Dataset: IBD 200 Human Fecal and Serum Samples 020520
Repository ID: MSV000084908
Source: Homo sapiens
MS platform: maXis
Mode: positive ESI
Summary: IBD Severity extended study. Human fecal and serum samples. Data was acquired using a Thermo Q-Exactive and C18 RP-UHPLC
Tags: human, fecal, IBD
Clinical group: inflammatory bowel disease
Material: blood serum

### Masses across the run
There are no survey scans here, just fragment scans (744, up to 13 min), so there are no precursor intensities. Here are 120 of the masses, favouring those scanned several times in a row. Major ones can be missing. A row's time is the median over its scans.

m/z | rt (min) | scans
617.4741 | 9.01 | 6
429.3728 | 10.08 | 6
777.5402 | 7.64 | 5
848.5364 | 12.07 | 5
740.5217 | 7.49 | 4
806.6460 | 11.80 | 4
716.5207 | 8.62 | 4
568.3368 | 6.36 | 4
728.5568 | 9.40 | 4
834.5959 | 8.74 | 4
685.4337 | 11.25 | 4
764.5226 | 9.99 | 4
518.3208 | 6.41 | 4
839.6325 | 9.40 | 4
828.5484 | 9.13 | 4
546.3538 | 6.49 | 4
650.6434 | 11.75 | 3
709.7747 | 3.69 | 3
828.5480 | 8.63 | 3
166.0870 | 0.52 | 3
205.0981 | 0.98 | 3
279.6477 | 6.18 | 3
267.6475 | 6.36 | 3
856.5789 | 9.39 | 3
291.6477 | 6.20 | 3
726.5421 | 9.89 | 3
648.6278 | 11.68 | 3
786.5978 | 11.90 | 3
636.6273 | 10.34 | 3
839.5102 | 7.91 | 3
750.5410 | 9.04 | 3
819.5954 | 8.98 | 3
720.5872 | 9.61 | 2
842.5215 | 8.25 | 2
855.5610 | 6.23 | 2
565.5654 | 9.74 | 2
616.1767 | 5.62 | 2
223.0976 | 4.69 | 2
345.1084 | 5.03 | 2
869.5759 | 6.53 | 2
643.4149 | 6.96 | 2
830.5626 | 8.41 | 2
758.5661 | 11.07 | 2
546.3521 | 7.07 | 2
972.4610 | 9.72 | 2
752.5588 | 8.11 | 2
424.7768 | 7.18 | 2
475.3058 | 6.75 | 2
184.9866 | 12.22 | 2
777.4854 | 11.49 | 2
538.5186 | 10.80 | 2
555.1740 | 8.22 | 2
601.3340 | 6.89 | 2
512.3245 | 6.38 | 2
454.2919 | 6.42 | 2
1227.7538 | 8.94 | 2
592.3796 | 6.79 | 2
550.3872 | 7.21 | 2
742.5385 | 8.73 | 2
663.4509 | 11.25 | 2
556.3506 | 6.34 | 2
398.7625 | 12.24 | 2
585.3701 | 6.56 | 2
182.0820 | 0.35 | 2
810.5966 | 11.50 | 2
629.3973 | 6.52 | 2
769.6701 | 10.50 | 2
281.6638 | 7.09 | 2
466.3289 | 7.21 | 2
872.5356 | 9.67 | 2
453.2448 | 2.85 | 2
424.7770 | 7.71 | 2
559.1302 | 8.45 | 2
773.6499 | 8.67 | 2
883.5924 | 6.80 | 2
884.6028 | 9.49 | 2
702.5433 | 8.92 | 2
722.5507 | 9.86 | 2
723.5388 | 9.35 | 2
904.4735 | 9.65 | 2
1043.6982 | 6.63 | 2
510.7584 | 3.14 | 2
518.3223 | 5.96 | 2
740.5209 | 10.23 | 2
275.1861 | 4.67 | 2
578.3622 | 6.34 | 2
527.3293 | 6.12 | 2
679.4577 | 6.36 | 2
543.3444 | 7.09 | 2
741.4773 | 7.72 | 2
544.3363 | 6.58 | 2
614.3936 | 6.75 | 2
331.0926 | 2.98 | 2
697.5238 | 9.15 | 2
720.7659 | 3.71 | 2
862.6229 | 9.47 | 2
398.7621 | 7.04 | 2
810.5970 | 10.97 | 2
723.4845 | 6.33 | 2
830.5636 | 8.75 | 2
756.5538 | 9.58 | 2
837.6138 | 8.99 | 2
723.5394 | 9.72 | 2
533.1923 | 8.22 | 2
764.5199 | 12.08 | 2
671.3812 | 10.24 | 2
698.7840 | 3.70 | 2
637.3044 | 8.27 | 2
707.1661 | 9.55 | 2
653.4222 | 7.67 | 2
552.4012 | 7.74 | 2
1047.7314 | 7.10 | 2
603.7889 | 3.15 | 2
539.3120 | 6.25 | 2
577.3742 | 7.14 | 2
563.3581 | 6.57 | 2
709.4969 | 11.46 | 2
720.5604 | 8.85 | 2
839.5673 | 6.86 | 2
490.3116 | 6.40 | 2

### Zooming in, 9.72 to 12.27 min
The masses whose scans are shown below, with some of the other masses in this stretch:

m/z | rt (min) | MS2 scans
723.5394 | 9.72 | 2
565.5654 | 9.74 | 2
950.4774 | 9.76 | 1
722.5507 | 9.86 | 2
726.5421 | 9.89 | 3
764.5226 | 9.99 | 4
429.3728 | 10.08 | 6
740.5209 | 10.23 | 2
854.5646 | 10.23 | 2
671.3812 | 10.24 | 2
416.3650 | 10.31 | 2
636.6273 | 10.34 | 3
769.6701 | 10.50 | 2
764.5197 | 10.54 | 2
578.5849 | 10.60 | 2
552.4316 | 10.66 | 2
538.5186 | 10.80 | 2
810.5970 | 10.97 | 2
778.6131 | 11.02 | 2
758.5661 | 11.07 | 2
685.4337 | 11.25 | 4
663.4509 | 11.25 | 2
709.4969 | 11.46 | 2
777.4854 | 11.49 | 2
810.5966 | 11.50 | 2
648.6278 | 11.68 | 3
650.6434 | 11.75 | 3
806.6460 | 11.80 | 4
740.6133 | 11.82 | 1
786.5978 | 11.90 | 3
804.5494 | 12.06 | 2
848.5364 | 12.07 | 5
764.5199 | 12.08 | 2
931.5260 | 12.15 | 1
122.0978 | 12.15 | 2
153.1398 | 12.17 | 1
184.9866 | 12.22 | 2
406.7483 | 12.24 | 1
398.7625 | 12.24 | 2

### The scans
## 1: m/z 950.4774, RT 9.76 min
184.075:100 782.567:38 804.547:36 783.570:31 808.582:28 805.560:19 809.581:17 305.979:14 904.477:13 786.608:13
Precursor loses CH2O2 to 904.477. No formula scored well. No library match.

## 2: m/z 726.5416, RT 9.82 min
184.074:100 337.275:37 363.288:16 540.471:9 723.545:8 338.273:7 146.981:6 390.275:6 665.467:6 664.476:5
Tentatively the lipid PE O-36:4 (C41H76NO7P, [M+H]+). (p = 0.62).
Peak formulas, by exact mass:
m/z 337.275 C21H37O3+
m/z 338.273 C20H36NO3+
m/z 664.476 C38H67NO6P+

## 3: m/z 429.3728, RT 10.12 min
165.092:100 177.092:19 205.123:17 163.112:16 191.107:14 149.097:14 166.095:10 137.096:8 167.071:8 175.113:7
The ion is C29H49O2+. (p = 0.99). Likely class: Prenol lipids.
Peak formulas, by exact mass:
m/z 149.097 C10H13O+
m/z 163.112 C11H15O+
m/z 165.092 C10H13O2+
m/z 175.113 C12H15O+
m/z 177.092 C11H13O2+
m/z 191.107 C12H15O2+
m/z 205.123 C13H17O2+
Possible structures (probability):
0.12 Cc1c(C)c2c(c(C)c1O)C=CC(C)(CCCC(C)CCCC(C)CCCC(C)C)O2 as [M+H]+
0.09 Tocopherylquinone, CC1=C(C)C(=O)C(CCC(C)(O)CCCC(C)CCCC(C)CCCC(C)C)=C(C)C1=O as [M+H-H2O]+
0.04 Cc1c(C)c2c(c(C)c1O)CCC(C)(CCCC(C)CCCC(C)CCCC(C)(C)O)O2 as [M+H-H2O]+
0.03 13-hydroxy-alpha-tocopherol, Cc1c(C)c2c(c(C)c1O)CCC(C)(CCCC(C)CCCC(C)CCCC(C)CO)O2 as [M+H-H2O]+
0.72 none of these

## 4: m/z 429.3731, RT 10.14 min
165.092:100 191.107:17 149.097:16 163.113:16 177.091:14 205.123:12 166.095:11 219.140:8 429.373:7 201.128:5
The ion is C29H49O2+. (p = 0.99). Likely class: Prenol lipids.
Peak formulas, by exact mass:
m/z 149.097 C10H13O+
m/z 163.113 C11H15O+
m/z 165.092 C10H13O2+
m/z 191.107 C12H15O2+
m/z 201.128 C14H17O+
m/z 205.123 C13H17O2+
m/z 219.140 C14H19O2+
m/z 429.373 C29H49O2+ (precursor)
Possible structures (probability):
0.12 Cc1c(C)c2c(c(C)c1O)C=CC(C)(CCCC(C)CCCC(C)CCCC(C)C)O2 as [M+H]+
0.09 Tocopherylquinone, CC1=C(C)C(=O)C(CCC(C)(O)CCCC(C)CCCC(C)CCCC(C)C)=C(C)C1=O as [M+H-H2O]+
0.04 Cc1c(C)c2c(c(C)c1O)CCC(C)(CCCC(C)CCCC(C)CCCC(C)(C)O)O2 as [M+H-H2O]+
0.03 13-hydroxy-alpha-tocopherol, Cc1c(C)c2c(c(C)c1O)CCC(C)(CCCC(C)CCCC(C)CCCC(C)CO)O2 as [M+H-H2O]+
0.72 none of these

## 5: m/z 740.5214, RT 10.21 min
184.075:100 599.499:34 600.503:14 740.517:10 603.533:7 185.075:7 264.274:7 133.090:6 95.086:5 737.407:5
The ion is C41H75NO8P+. (p = 0.92). Likely class: Glycerophospholipids.
Peak formulas, by exact mass:
m/z 95.086 C7H11+

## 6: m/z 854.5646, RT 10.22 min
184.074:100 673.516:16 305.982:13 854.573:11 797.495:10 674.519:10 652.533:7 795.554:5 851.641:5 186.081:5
Lipid: PC 42:10 (C50H80NO8P, [M+H]+).

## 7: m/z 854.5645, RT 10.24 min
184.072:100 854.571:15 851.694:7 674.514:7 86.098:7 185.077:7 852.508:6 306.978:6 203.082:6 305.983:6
Best ion formula, uncertain: C50H81NO8P+.

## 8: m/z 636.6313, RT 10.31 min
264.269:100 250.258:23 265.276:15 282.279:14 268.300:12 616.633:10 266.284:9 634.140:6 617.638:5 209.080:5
Lipid: Cer 18:1;O2/23:0 (C41H81NO3, [M+H]+). Double-bond positions are not determined.
Peak formulas, by exact mass:
m/z 264.269 C18H34N+
m/z 266.284 C18H36N+
m/z 268.300 C18H38N+

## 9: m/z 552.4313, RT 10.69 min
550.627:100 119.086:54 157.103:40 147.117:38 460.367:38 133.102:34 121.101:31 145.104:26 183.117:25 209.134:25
By mass alone: 157.103 C12H13+, 133.102 C10H13+. No formula scored well. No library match.

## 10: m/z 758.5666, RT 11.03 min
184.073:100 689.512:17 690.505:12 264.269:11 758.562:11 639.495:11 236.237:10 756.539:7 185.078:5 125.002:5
PC 34:2, C42H80NO8P, [M+H]+; phosphatidylcholine by its class-specific fragments.
Peak formulas, by exact mass:
m/z 125.002 C2H6O4P+
m/z 264.269 C18H34N+
m/z 689.512 C38H74O8P+ loss of C4H7N

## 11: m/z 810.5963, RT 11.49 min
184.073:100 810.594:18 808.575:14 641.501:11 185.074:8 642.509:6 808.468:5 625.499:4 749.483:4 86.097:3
Level 3: PC 38:4 | C46H84NO8P | [M+H]+.
Peak formulas, by exact mass:
m/z 625.499 C37H70O5P+

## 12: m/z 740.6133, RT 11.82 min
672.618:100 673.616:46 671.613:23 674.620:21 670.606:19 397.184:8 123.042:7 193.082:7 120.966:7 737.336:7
Tentative formulas, best first: C42H82N3O7+, score 0.08. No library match.

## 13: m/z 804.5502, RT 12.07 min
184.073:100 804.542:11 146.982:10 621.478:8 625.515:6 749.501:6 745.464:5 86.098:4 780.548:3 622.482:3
The ion is C46H79NO8P+. (p = 0.94)

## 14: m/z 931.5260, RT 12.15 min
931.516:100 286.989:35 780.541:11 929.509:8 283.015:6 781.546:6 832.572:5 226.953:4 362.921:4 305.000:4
Best ion formula, uncertain: C49H81NaO13P+.

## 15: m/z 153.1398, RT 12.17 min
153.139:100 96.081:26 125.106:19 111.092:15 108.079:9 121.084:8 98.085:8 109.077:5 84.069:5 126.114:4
The ion is C9H17N2+. (p = 1.00).
Peak formulas, by exact mass:
m/z 96.081 C6H10N+ loss of C3H7N
m/z 109.077 C6H9N2+ loss of C3H8
m/z 111.092 C6H11N2+ loss of C3H6
m/z 153.139 C9H17N2+ (precursor)

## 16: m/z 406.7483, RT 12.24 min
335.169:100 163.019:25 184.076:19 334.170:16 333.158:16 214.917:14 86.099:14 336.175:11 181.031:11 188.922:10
By mass alone: 86.099 C5H12N+. No formula scored well. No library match.

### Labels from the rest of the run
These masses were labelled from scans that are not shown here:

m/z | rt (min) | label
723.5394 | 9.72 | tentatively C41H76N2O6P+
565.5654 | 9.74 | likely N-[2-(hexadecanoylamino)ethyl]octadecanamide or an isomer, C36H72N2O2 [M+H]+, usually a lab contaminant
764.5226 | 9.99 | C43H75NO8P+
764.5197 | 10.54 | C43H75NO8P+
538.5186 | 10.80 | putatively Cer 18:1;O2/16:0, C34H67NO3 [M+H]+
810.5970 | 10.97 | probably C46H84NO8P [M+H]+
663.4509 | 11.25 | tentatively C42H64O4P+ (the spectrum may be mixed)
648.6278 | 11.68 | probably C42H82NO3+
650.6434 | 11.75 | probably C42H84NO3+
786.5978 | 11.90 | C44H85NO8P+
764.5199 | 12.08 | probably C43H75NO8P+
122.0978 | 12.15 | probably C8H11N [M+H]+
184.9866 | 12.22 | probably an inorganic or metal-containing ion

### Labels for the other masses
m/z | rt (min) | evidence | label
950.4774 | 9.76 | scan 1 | no label
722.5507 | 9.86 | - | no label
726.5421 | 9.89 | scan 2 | tentatively PE O-36:4, C41H76NO7P [M+H]+
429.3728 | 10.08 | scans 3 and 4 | C29H49O2+
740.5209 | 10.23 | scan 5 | C41H75NO8P+
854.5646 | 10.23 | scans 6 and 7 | PC 42:10, C50H80NO8P [M+H]+
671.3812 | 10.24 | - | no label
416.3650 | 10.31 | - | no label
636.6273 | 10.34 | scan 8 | Cer 18:1;O2/23:0, C41H81NO3 [M+H]+
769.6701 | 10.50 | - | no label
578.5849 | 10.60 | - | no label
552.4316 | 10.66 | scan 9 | no label
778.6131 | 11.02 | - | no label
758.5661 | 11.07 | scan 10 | PC 34:2, C42H80NO8P [M+H]+
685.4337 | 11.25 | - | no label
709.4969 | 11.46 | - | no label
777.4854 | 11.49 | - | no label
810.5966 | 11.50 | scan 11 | PC 38:4, C46H84NO8P [M+H]+
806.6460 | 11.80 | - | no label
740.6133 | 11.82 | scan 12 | no label
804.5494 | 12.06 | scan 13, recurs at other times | C46H79NO8P+ (perhaps background, or a peak's tail)
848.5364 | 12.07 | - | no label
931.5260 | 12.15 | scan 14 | tentatively C49H81NaO13P+
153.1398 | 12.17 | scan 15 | C9H17N2+
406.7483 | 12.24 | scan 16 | no label
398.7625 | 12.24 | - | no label